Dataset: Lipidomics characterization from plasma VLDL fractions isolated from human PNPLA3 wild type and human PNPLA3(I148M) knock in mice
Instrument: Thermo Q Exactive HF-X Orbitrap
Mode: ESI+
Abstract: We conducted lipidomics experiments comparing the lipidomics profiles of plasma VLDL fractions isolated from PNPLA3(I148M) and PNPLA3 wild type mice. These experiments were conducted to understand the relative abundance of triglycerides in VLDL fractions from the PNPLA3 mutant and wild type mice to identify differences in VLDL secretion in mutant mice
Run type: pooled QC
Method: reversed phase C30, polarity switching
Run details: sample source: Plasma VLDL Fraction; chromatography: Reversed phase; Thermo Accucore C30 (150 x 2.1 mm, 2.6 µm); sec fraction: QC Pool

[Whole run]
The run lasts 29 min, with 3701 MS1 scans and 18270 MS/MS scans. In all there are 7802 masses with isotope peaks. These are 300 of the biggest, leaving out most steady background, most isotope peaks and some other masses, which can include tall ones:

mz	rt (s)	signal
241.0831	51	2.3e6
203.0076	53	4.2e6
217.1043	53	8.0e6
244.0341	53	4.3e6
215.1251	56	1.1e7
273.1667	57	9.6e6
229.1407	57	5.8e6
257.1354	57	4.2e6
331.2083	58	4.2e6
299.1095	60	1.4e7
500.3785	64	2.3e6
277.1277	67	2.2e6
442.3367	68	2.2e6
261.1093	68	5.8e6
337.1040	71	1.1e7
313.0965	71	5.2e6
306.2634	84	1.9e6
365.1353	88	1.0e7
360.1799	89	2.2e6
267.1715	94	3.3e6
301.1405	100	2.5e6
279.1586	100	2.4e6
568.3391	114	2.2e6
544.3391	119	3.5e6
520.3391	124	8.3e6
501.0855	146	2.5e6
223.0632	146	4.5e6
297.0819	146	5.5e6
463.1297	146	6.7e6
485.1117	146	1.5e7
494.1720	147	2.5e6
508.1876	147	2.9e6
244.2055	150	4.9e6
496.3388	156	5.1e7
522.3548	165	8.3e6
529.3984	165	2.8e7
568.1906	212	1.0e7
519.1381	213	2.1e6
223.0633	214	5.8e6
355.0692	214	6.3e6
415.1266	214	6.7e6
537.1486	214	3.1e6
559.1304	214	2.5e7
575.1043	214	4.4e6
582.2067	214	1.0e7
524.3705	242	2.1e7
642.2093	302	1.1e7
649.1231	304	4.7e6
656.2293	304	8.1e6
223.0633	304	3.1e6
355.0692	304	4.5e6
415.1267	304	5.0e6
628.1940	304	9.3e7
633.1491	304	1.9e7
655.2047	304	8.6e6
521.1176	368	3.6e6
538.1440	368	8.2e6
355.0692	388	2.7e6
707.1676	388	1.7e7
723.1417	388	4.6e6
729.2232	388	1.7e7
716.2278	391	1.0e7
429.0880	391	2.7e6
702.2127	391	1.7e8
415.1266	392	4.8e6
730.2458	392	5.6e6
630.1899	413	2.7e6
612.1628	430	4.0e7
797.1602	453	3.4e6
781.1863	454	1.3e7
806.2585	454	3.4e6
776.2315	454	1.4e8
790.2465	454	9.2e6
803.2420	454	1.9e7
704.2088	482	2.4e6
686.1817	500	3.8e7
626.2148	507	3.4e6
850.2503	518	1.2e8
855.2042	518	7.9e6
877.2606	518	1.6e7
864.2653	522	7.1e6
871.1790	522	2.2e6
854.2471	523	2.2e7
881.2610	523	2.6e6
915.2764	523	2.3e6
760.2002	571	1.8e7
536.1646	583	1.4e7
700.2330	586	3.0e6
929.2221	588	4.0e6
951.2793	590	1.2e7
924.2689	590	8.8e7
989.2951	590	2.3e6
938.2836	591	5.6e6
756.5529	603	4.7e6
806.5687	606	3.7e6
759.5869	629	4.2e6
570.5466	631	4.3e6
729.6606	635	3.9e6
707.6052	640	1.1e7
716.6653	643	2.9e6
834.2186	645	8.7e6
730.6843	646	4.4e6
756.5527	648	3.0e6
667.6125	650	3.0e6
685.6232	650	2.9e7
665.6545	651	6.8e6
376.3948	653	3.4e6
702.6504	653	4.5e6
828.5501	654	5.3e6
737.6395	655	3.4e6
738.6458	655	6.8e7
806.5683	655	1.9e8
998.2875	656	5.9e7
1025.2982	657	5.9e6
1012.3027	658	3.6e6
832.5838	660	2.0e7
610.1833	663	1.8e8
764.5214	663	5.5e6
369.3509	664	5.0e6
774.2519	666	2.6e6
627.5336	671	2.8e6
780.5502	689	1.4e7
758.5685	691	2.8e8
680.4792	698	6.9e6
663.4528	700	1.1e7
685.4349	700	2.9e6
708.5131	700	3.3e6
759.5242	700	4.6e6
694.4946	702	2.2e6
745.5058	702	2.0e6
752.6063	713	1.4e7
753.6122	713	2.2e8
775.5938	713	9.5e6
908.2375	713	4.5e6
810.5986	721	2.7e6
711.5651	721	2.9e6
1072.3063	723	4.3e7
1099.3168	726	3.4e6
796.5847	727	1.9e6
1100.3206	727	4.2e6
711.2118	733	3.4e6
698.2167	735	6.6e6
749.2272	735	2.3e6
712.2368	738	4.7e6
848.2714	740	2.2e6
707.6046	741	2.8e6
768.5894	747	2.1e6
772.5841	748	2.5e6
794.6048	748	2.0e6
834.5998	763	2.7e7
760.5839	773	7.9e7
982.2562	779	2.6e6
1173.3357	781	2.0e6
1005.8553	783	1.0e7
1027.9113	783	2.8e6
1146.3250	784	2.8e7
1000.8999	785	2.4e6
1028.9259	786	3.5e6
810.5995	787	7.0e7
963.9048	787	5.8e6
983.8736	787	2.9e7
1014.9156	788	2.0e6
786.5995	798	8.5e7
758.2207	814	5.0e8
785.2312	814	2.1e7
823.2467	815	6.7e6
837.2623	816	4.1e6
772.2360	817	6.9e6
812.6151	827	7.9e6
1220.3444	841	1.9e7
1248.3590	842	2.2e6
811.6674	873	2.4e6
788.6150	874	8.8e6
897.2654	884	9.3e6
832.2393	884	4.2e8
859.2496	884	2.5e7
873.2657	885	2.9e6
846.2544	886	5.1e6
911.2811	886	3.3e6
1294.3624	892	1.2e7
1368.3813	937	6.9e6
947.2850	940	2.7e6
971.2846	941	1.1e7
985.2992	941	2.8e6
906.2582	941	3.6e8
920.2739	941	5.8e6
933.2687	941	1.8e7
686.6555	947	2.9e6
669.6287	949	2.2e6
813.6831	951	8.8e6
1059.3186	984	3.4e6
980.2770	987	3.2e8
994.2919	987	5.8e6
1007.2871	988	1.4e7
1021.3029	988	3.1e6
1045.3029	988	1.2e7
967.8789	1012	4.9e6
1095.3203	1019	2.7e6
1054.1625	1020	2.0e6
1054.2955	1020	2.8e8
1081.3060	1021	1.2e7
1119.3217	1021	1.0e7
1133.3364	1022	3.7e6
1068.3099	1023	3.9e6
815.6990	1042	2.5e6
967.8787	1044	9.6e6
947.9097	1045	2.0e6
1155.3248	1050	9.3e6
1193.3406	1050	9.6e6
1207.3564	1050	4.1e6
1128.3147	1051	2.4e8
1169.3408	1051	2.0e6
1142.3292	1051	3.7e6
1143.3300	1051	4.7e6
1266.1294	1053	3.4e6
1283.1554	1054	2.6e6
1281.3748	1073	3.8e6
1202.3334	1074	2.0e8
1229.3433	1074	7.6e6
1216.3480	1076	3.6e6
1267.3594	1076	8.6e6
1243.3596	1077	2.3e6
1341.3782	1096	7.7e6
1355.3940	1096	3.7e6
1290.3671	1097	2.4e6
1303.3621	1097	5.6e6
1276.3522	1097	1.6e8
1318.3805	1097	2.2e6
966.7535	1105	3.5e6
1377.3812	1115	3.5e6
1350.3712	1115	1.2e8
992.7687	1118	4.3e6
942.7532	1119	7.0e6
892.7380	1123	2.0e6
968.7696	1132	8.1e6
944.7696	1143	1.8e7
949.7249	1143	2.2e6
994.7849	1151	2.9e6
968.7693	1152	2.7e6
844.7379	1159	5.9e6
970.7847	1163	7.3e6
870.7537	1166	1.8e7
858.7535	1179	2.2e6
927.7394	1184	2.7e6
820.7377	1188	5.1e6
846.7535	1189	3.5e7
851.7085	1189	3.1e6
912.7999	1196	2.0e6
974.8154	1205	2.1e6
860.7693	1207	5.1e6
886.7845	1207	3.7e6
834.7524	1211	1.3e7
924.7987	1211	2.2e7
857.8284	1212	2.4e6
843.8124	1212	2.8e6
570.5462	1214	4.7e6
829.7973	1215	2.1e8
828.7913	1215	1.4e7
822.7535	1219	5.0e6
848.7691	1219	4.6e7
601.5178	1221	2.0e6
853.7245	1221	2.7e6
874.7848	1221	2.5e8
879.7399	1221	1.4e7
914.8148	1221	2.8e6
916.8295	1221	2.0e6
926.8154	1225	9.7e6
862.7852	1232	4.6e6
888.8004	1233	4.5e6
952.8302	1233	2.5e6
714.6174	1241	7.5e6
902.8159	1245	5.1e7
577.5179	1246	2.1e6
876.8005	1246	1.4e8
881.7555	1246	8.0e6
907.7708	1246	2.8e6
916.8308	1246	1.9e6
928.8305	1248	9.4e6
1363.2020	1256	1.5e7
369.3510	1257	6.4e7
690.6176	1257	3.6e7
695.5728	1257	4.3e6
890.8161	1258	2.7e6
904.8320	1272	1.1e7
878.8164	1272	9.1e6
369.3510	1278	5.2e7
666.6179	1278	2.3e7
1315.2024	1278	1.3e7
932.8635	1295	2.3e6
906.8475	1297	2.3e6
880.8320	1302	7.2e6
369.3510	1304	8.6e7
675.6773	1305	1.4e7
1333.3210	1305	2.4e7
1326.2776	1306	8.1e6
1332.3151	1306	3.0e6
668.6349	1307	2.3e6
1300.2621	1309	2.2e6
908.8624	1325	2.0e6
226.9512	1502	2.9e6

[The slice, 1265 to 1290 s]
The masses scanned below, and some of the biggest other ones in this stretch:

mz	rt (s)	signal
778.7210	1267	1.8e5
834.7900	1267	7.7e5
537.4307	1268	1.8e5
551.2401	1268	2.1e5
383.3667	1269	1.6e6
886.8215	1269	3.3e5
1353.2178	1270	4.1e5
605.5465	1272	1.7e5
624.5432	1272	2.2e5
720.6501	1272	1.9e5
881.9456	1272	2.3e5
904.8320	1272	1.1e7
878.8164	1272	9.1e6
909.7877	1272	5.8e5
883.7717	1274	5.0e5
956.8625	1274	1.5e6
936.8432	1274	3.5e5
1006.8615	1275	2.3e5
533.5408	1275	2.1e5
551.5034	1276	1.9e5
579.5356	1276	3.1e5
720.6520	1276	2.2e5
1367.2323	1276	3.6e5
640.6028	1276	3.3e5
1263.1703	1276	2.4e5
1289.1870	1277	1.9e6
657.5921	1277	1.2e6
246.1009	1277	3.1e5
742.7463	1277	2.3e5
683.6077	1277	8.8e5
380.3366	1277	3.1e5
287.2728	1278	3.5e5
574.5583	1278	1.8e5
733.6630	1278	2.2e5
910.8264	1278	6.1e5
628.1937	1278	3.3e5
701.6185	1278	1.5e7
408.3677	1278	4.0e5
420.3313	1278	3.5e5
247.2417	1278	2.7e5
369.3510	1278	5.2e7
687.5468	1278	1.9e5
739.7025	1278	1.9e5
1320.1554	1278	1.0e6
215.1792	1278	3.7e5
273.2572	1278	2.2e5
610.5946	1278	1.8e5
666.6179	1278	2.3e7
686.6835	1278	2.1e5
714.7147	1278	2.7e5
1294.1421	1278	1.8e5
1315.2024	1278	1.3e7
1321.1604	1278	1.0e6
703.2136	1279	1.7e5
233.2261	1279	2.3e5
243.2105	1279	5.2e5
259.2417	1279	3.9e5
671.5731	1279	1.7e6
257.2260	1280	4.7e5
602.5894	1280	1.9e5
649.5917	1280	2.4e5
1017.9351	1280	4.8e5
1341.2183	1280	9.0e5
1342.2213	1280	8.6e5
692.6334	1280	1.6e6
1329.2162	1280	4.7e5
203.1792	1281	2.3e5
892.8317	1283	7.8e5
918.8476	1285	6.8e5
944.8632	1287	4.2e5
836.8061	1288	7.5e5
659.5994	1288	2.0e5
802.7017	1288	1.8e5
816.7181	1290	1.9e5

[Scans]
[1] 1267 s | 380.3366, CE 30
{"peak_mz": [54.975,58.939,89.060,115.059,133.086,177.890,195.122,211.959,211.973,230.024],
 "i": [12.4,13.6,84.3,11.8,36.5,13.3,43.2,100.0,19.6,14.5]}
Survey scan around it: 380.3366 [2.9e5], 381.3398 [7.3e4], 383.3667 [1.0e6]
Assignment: The ion is C20H46NO5+. Some main peaks are unassigned, so the spectrum may be mixed.

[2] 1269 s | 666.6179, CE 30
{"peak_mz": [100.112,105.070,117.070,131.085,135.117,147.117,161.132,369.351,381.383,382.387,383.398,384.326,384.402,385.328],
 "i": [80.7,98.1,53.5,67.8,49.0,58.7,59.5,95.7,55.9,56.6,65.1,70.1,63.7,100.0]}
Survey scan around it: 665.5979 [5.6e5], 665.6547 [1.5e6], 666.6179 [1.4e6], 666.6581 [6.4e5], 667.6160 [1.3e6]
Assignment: Tentative composition C45H80NO2+. Confidence 0.90. Class: Steroids and steroid derivatives.
Annotated peaks: 384.326 = C26H42NO+; 369.351 = C27H45+; 161.132 = C12H17+; 147.117 = C11H15+; 135.117 = C10H15+; 131.085 = C10H11+; 117.070 = C9H9+; 105.070 = C8H9+

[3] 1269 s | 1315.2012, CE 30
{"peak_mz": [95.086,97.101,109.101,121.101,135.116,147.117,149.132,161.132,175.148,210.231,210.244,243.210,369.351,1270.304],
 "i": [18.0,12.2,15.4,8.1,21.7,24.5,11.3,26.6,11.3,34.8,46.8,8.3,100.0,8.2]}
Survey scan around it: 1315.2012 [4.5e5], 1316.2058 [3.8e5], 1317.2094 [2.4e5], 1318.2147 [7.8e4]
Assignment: Appears at about the same time as scan 2, and the two masses fit one molecule, C45H76O2, as [M+NH4]+ there and [2M+NH4]+ here. Probably CE 18:2, C45H76O2, as [2M+NH4]+. Another ion of the same compound would help confirm this. Confidence 0.84.
Annotated peaks: 369.351 = C27H45+; 243.210 = C18H27+; 175.148 = C13H19+; 161.132 = C12H17+; 149.132 = C11H17+; 147.117 = C11H15+; 135.116 = C10H15+; 121.101 = C9H13+; 109.101 = C8H13+; 97.101 = C7H13+; 95.086 = C7H11+

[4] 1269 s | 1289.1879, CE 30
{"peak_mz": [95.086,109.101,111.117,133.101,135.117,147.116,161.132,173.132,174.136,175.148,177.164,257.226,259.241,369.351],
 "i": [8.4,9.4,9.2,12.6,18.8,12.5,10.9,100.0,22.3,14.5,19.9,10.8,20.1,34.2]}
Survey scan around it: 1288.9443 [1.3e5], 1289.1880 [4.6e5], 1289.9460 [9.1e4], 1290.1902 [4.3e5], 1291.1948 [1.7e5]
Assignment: Small ions: 173.132 C13H17+, 161.132 C12H17+, 135.117 C10H15+, 133.101 C10H13+, 111.117 C8H15+, 109.101 C8H13+, 95.086 C7H11+.

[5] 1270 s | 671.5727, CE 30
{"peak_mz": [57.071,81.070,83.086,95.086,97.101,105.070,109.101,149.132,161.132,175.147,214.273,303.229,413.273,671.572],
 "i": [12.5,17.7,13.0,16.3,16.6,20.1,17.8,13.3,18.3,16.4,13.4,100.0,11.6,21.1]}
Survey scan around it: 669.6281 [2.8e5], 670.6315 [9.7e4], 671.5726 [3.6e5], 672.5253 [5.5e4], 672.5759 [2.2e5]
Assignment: Appears at about the same time as scan 2, and the two masses fit one molecule, C45H76O2, as [M+NH4]+ there and [M+Na]+ here. That would make the ion C45H76NaO2+.
Annotated peaks: 671.572 = C45H76NaO2+ (precursor); 175.147 = C13H19+; 161.132 = C12H17+; 149.132 = C11H17+; 109.101 = C8H13+; 105.070 = C8H9+; 97.101 = C7H13+; 95.086 = C7H11+; 83.086 = C6H11+; 81.070 = C6H9+; 57.071 = C4H9+

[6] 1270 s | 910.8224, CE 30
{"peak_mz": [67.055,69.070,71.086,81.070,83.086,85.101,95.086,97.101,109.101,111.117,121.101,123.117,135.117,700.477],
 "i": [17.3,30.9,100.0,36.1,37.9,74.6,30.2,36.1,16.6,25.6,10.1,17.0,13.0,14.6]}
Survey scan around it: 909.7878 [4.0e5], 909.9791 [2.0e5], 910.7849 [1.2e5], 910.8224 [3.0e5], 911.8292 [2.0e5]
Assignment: Tentative composition C59H108NO5+. Confidence 0.52.
Annotated peaks: 135.117 = C10H15+; 123.117 = C9H15+; 121.101 = C9H13+; 111.117 = C8H15+; 109.101 = C8H13+; 97.101 = C7H13+; 95.086 = C7H11+; 85.101 = C6H13+; 83.086 = C6H11+; 81.070 = C6H9+; 71.086 = C5H11+; 69.070 = C5H9+; 67.055 = C5H7+

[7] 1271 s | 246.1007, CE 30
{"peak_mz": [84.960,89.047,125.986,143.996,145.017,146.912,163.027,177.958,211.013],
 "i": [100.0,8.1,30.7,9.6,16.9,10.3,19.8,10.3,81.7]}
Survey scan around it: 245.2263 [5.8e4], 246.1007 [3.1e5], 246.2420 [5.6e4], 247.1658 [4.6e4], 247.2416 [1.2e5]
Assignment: Likely calcium adduct ion: CaC9H20NO4+. Confidence 0.51.

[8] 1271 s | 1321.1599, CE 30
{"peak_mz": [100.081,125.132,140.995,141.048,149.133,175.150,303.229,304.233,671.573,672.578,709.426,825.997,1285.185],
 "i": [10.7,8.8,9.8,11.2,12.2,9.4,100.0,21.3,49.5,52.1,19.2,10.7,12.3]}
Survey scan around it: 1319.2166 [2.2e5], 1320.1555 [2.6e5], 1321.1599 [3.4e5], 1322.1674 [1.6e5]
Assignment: Precursor loses HCl to 1285.185. Small ions: 149.133 C11H17+, 125.132 C9H17+.

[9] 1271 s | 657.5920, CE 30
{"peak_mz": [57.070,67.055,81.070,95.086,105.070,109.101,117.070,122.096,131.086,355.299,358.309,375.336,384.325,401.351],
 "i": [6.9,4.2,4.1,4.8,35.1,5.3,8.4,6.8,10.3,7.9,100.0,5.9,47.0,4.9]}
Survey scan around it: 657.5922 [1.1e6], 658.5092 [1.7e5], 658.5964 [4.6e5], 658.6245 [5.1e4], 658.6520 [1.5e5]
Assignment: Tentative composition C42H77N2O3+.

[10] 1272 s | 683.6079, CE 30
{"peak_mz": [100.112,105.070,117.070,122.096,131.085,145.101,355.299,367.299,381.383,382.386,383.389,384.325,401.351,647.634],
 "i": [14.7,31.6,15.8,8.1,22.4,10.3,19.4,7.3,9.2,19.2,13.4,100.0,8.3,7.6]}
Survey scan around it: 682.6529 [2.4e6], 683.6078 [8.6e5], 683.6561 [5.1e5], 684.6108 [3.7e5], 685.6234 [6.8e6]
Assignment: Small ions: 145.101 C11H13+, 131.085 C10H11+, 122.096 C8H12N+, 117.070 C9H9+, 105.070 C8H9+, 100.112 C6H14N+.

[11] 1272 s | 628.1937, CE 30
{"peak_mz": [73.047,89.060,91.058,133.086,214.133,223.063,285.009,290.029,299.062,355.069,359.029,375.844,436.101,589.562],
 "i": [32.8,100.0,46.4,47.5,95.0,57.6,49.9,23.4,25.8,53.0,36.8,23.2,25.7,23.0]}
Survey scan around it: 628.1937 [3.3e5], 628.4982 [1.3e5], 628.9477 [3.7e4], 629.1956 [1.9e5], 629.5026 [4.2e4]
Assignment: Small ions: 133.086 C6H13O3+, 89.060 C4H9O2+.

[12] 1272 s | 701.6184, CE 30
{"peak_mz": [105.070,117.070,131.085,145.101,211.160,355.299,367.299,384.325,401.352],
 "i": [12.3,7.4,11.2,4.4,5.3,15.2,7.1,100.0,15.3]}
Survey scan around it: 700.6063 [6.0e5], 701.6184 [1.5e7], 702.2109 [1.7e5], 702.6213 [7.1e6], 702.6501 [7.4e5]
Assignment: Tentative composition C44H81N2O4+. Confidence 0.67. Class: Fatty Acyls.
Annotated peaks: 367.299 = C26H39O+; 355.299 = C25H39O+; 145.101 = C11H13+; 131.085 = C10H11+; 117.070 = C9H9+; 105.070 = C8H9+
Candidates for C44H80N2O4 [M+H]+, with the chance of each: CCCCCCC(O)CCCCCCCCCCC(=O)NCc1cccc(CNC(=O)CCCCCCCCCCC(O)CCCCCC)c1 0.51; something else 0.49

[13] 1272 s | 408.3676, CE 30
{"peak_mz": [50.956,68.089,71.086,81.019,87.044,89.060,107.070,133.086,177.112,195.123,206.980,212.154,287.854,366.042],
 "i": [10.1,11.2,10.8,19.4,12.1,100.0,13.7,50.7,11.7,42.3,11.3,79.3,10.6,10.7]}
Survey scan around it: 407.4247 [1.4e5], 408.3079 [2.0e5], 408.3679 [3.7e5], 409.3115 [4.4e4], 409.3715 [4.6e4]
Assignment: Tentative composition C22H50NO5+. The call may need more than this one scan. Confidence 0.64.
Annotated peaks: 195.123 = C8H19O5+; 107.070 = C4H11O3+; 87.044 = C4H7O2+; 71.086 = C5H11+
Candidates for C22H46O5 [M+NH4]+, with the chance of each: 2-[2-[2-(2-tetradecoxyethoxy)ethoxy]ethoxy]ethanol, CCCCCCCCCCCCCCOCCOCCOCCOCCO 0.16; something else 0.84

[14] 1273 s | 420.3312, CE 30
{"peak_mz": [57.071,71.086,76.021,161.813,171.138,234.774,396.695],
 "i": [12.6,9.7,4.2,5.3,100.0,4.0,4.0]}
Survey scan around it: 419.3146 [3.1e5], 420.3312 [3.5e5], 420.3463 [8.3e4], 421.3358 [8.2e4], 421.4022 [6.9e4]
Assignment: C22H46NO6+; most likely C22H42O6 as [M+NH4]+. No structure assigned. Confidence 0.93.
Annotated peaks: 171.138 = C10H19O2+; 71.086 = C5H11+; 57.071 = C4H9+
Candidates for C22H42O6 [M+NH4]+, with the chance of each: Triethylene glycol bis(2-ethylhexanoate), CCCCC(CC)C(=O)OCCOCCOCCOC(=O)C(CC)CCCC 0.22; something else 0.78

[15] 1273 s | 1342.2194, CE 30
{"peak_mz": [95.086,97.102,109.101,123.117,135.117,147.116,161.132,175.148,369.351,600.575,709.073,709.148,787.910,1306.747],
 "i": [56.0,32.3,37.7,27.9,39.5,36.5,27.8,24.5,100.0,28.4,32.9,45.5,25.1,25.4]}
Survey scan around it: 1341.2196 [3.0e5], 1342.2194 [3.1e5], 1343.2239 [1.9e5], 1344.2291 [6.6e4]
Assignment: Small ions: 161.132 C12H17+, 135.117 C10H15+, 123.117 C9H15+, 109.101 C8H13+, 97.102 C7H13+, 95.086 C7H11+.

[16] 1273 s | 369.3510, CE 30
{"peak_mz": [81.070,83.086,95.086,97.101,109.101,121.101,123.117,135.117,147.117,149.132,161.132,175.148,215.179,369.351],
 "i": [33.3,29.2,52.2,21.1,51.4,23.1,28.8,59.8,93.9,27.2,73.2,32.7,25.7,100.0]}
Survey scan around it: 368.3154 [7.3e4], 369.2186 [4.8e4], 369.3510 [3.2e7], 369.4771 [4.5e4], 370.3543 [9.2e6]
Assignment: The ion is C27H45+. Confidence 1.00. Class: Steroids and steroid derivatives.
Annotated peaks: 369.351 = C27H45+ (precursor); 215.179 = C16H23+; 175.148 = C13H19+; 161.132 = C12H17+; 149.132 = C11H17+; 147.117 = C11H15+; 135.117 = C10H15+; 123.117 = C9H15+; 121.101 = C9H13+; 109.101 = C8H13+; 97.101 = C7H13+; 95.086 = C7H11+; 83.086 = C6H11+; 81.070 = C6H9+

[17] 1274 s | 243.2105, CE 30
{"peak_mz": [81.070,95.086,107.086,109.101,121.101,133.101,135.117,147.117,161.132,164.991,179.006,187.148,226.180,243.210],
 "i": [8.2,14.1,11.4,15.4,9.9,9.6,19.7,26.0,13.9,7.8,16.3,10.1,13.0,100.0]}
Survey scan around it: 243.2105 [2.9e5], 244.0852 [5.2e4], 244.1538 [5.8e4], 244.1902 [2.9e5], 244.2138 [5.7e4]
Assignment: The ion is C18H27+. Confidence 0.94.
Annotated peaks: 243.210 = C18H27+ (precursor); 187.148 = C14H19+ (C4H8 lost); 161.132 = C12H17+ (C6H10 lost); 147.117 = C11H15+ (C7H12 lost); 135.117 = C10H15+; 133.101 = C10H13+; 121.101 = C9H13+; 109.101 = C8H13+; 107.086 = C8H11+; 95.086 = C7H11+; 81.070 = C6H9+

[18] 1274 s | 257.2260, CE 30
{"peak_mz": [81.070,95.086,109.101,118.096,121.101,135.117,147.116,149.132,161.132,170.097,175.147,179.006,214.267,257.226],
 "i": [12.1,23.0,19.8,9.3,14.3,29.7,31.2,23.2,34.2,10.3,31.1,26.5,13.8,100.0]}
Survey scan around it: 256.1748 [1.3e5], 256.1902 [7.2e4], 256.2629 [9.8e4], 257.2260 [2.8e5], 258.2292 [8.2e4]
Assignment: The ion is C19H29+. Confidence 1.00.
Annotated peaks: 257.226 = C19H29+ (precursor); 175.147 = C13H19+ (C6H10 lost); 161.132 = C12H17+ (C7H12 lost); 149.132 = C11H17+; 147.116 = C11H15+; 135.117 = C10H15+; 121.101 = C9H13+; 109.101 = C8H13+; 95.086 = C7H11+; 81.070 = C6H9+

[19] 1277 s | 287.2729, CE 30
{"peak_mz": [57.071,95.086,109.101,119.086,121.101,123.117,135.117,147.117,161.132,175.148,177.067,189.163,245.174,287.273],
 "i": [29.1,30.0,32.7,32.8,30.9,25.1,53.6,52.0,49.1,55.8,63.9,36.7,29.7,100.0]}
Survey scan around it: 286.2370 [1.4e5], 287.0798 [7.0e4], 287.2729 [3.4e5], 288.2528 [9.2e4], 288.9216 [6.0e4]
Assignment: Tentative composition C21H35+. Confidence 0.70.
Annotated peaks: 287.273 = C21H35+ (precursor); 189.163 = C14H21+ (C7H14 lost); 175.148 = C13H19+; 161.132 = C12H17+; 147.117 = C11H15+; 135.117 = C10H15+; 123.117 = C9H15+; 121.101 = C9H13+; 119.086 = C9H11+; 109.101 = C8H13+; 95.086 = C7H11+; 57.071 = C4H9+

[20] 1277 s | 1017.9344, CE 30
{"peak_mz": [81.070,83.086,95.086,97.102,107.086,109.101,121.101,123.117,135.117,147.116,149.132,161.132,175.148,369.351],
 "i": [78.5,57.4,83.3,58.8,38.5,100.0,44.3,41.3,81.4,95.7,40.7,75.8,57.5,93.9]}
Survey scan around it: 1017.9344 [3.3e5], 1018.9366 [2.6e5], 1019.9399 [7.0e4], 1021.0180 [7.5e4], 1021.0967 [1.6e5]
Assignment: Small ions: 149.132 C11H17+, 135.117 C10H15+, 123.117 C9H15+, 121.101 C9H13+, 109.101 C8H13+, 107.086 C8H11+, 97.102 C7H13+, 95.086 C7H11+, 83.086 C6H11+, 81.070 C6H9+.

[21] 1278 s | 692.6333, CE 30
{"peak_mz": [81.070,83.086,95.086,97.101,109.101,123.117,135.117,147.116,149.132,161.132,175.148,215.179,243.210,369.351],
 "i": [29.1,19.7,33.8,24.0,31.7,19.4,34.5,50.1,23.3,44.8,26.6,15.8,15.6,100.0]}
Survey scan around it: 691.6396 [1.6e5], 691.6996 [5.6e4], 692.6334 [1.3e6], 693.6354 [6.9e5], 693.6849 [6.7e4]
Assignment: cholesteryl ester; CE 20:3; C47H78O2; [M+NH4]+.
Annotated peaks: 215.179 = C16H23+; 175.148 = C13H19+; 161.132 = C12H17+; 149.132 = C11H17+; 147.116 = C11H15+; 135.117 = C10H15+; 123.117 = C9H15+; 109.101 = C8H13+; 97.101 = C7H13+; 95.086 = C7H11+; 83.086 = C6H11+; 81.070 = C6H9+

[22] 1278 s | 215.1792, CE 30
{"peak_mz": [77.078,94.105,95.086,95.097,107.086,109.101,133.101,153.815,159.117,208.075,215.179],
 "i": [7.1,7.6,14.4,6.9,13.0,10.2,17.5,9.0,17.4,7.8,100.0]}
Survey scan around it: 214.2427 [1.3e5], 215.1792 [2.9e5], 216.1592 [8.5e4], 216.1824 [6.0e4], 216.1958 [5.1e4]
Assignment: Comes out with scan 21, whose fragments include this mass, so it may be a piece formed before the scan. From this scan alone: Tentative composition C16H23+. Confidence 0.82.
Annotated peaks: 215.179 = C16H23+ (precursor); 159.117 = C12H15+ (C4H8 lost); 133.101 = C10H13+ (C6H10 lost); 109.101 = C8H13+; 107.086 = C8H11+; 95.086 = C7H11+
Candidates, with the chance of each: 4,4,9,9-tetramethyldodeca-1,11-dien-5,7-diyne, C=CCC(C)(C)C#CC#CC(C)(C)CC=C as [M+H]+ 0.16; CC12C3CC1C1C4C5CC3C5(C)C4(C)C12C as [M+H]+ 0.06; CC(C)(C1=CC=CC1)C1=CC=CCCCC1 as [M+H]+ 0.04; 1-(2,6,6-Trimethyl-2-cyclohexen-1-yl)-1,6-heptadien-3-one, C=CCCC(=O)C=CC1C(C)=CCCC1(C)C as [M+H-H2O]+ 0.03; something else 0.71

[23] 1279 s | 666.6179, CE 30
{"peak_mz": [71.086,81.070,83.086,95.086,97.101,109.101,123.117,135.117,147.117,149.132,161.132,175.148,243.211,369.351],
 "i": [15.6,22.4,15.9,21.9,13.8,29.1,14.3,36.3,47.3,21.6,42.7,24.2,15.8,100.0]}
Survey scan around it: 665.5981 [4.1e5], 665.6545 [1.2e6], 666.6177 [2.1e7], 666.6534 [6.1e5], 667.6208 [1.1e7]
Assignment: Elutes with scan 3, and the two masses fit one molecule, C45H76O2, as [2M+NH4]+ there and [M+NH4]+ here. Level 3: CE 18:2 | C45H76O2 | [M+NH4]+.
Annotated peaks: 369.351 = C27H45+; 243.211 = C18H27+; 175.148 = C13H19+; 161.132 = C12H17+; 149.132 = C11H17+; 147.117 = C11H15+; 135.117 = C10H15+; 123.117 = C9H15+; 109.101 = C8H13+; 97.101 = C7H13+; 95.086 = C7H11+; 83.086 = C6H11+; 81.070 = C6H9+; 71.086 = C5H11+

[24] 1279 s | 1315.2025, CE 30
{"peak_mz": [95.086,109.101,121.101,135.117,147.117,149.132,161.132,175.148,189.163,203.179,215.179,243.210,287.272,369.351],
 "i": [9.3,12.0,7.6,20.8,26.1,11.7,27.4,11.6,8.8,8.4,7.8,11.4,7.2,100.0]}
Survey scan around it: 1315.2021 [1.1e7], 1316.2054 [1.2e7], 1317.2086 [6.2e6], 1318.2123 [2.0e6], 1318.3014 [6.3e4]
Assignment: Elutes with scan 2, and together they fit one molecule, C45H76O2, as [M+NH4]+ there and [2M+NH4]+ here. That would make the ion C90H156NO4+.
Annotated peaks: 243.210 = C18H27+; 215.179 = C16H23+; 203.179 = C15H23+; 189.163 = C14H21+; 175.148 = C13H19+; 161.132 = C12H17+; 149.132 = C11H17+; 147.117 = C11H15+; 135.117 = C10H15+; 121.101 = C9H13+; 109.101 = C8H13+; 95.086 = C7H11+

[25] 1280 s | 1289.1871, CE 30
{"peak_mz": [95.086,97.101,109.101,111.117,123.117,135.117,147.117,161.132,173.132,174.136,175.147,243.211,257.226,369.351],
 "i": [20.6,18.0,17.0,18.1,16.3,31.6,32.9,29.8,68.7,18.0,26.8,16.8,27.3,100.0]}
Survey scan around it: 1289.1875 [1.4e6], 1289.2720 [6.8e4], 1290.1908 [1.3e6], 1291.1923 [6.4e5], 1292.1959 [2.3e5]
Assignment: Small ions: 173.132 C13H17+, 161.132 C12H17+, 147.117 C11H15+, 135.117 C10H15+, 123.117 C9H15+, 111.117 C8H15+, 109.101 C8H13+, 97.101 C7H13+, 95.086 C7H11+.

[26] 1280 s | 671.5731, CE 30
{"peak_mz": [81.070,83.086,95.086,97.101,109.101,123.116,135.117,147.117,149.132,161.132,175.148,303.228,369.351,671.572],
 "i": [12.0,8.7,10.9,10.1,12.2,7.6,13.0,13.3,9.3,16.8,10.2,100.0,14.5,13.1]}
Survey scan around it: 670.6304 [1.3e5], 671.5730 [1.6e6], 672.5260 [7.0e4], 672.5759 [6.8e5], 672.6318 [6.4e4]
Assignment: Elutes with scan 2, and the two masses fit one molecule, C45H76O2, as [M+NH4]+ there and [M+Na]+ here. Tentatively the lipid CE 18:2 (C45H76O2, [M+Na]+). Confidence 0.55.
Annotated peaks: 671.572 = C45H76NaO2+ (precursor); 369.351 = C27H45+; 175.148 = C13H19+; 161.132 = C12H17+; 149.132 = C11H17+; 147.117 = C11H15+; 135.117 = C10H15+; 123.116 = C9H15+; 109.101 = C8H13+; 97.101 = C7H13+; 95.086 = C7H11+; 83.086 = C6H11+; 81.070 = C6H9+

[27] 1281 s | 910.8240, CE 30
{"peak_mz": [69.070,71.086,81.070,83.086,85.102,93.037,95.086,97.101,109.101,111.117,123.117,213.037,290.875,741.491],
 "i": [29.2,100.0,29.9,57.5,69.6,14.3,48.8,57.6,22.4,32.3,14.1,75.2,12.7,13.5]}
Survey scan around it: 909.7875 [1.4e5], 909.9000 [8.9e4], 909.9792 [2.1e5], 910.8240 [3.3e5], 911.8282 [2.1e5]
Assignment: Small ions: 123.117 C9H15+, 111.117 C8H15+, 109.101 C8H13+, 97.101 C7H13+, 95.086 C7H11+, 85.102 C6H13+, 83.086 C6H11+, 81.070 C6H9+, 71.086 C5H11+, 69.070 C5H9+.

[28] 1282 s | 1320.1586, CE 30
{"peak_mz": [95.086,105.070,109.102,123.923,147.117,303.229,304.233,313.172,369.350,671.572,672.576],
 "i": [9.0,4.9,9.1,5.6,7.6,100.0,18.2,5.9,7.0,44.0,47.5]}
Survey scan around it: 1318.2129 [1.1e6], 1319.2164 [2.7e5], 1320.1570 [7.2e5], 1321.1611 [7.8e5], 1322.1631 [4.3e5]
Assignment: This mass peaks at the same time as that of scan 3, and together they fit one molecule, C45H76O2, as [2M+NH4]+ there and [2M+Na]+ here. The ion is then C90H152NaO4+.

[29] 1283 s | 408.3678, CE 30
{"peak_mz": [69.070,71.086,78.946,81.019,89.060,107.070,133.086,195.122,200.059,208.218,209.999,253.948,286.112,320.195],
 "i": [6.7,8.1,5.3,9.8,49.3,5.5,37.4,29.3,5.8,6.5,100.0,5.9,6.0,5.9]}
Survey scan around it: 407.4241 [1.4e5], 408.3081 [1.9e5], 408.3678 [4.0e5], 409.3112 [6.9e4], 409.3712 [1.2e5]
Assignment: The ion is C22H50NO5+. Confidence 0.97. Class: Organooxygen compounds. This scan alone may not settle the call.
Annotated peaks: 195.122 = C8H19O5+; 107.070 = C4H11O3+; 71.086 = C5H11+; 69.070 = C5H9+

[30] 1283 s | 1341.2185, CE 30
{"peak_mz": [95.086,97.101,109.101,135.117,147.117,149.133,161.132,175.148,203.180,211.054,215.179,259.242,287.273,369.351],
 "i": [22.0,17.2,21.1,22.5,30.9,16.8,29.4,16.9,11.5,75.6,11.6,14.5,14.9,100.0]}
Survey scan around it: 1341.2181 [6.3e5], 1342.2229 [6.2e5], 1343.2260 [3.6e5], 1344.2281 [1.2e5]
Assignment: Small ions: 161.132 C12H17+, 149.133 C11H17+, 147.117 C11H15+, 135.117 C10H15+, 109.101 C8H13+, 97.101 C7H13+, 95.086 C7H11+.

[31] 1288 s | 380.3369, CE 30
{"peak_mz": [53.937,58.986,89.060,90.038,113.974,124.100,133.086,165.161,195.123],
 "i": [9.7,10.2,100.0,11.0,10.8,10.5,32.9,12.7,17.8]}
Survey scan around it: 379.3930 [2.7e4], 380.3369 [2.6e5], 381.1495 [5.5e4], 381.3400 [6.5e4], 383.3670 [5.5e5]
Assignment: [M+NH4]+ of C20H42O5; a weak lead is 3,6,9,12-Tetraoxatetracosan-1-ol, CCCCCCCCCCCCOCCOCCOCCOCCO or something close to it. Confidence 0.51.
Annotated peaks: 195.123 = C8H19O5+

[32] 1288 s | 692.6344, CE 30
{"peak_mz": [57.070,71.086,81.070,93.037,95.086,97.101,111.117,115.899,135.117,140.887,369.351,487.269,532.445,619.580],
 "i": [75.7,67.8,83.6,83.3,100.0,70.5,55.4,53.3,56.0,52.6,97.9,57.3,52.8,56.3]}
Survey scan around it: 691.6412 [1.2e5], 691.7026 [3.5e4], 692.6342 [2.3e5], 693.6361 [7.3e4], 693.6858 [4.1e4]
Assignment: cholesteryl ester; CE 20:3; C47H78O2; [M+NH4]+.
Annotated peaks: 619.580 = C44H75O+ (C3H7NO lost); 135.117 = C10H15+; 111.117 = C8H15+; 97.101 = C7H13+; 95.086 = C7H11+; 81.070 = C6H9+; 71.086 = C5H11+; 57.070 = C4H9+

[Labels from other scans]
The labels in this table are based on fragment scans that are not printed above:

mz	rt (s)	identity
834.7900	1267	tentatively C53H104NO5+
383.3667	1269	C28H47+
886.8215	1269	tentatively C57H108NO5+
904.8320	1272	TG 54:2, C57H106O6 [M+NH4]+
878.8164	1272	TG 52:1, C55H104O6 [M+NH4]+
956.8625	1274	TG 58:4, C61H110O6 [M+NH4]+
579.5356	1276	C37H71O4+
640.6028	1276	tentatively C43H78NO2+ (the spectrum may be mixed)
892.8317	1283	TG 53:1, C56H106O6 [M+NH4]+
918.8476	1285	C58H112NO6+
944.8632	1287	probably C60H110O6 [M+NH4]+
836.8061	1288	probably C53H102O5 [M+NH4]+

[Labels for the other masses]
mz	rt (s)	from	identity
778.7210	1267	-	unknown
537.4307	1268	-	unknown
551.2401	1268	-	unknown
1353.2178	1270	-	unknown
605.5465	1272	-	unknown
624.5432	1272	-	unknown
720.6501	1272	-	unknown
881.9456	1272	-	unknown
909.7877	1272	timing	probably [M+Na]+ of the molecule that gives 904.8320 (TG 54:2)
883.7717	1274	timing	probably [M+Na]+ of the molecule that gives 878.8164 (TG 52:1)
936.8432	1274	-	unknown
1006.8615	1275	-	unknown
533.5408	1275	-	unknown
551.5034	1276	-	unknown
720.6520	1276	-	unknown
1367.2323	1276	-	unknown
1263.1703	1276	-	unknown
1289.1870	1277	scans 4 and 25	unknown
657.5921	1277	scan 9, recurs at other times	tentatively C42H77N2O3+ (perhaps background, or a peak's tail)
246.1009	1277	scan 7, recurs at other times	probably a calcium adduct ion (perhaps background, or a peak's tail)
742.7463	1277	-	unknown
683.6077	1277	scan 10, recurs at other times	unknown (perhaps background, or a peak's tail)
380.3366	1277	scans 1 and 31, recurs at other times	tentatively 3,6,9,12-Tetraoxatetracosan-1-ol or an isomer, C20H42O5 [M+NH4]+, usually a lab contaminant (perhaps background, or a peak's tail)
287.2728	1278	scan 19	tentatively C21H35+
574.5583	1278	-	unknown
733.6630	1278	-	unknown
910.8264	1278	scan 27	unknown
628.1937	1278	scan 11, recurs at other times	unknown (perhaps background, or a peak's tail)
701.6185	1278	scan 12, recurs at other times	tentatively C44H81N2O4+ (perhaps background, or a peak's tail)
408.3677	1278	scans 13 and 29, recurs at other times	tentatively C22H50NO5+ (perhaps background, or a peak's tail)
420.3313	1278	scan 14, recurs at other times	probably C22H42O6 [M+NH4]+ (perhaps background, or a peak's tail)
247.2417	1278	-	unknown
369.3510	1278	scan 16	C27H45+
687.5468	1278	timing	probably [M+K]+ of the molecule that gives 666.6179 (CE 18:2)
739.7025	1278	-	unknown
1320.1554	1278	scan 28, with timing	probably [2M+Na]+ of the molecule that gives 666.6179 (CE 18:2)
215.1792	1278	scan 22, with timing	C16H23+, probably an in-source fragment of the molecule that gives 692.6334 (CE 20:3)
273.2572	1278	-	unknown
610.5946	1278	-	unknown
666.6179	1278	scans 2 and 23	CE 18:2, C45H76O2 [M+NH4]+
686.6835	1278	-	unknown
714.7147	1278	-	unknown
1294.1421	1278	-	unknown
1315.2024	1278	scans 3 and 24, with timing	probably [2M+NH4]+ of the molecule that gives 666.6179 (CE 18:2)
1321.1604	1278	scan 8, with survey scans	probably an isotope peak of 1320.1554
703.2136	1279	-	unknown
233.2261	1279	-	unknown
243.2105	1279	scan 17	C18H27+
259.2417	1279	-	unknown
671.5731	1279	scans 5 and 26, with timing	probably [M+Na]+ of the molecule that gives 666.6179 (CE 18:2)
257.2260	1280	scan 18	C19H29+
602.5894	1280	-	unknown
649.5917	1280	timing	probably [M+H]+ of the molecule that gives 666.6179 (CE 18:2)
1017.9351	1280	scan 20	unknown
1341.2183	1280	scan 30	unknown
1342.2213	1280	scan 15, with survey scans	probably an isotope peak of 1341.2183
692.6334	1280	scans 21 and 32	CE 20:3, C47H78O2 [M+NH4]+
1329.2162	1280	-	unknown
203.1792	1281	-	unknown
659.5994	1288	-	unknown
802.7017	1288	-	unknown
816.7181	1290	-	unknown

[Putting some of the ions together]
- At 1272 s, 2 masses probably come from one molecule, TG 54:2 (C57H106O6): 904.8320 [M+NH4]+ and 909.7877 [M+Na]+.
- At 1272 s, 2 masses probably come from one molecule, TG 52:1 (C55H104O6): 878.8164 [M+NH4]+ and 883.7717 [M+Na]+.
- At 1278 s, 6 masses probably come from one molecule, CE 18:2 (C45H76O2): 666.6179 [M+NH4]+, 649.5917 [M+H]+, 671.5731 [M+Na]+, 687.5468 [M+K]+, 1320.1554 [2M+Na]+ and 1315.2024 [2M+NH4]+.
- At 1280 s, 2 masses probably come from one molecule, CE 20:3 (C47H78O2): 692.6334 [M+NH4]+ and 215.1792 fragment.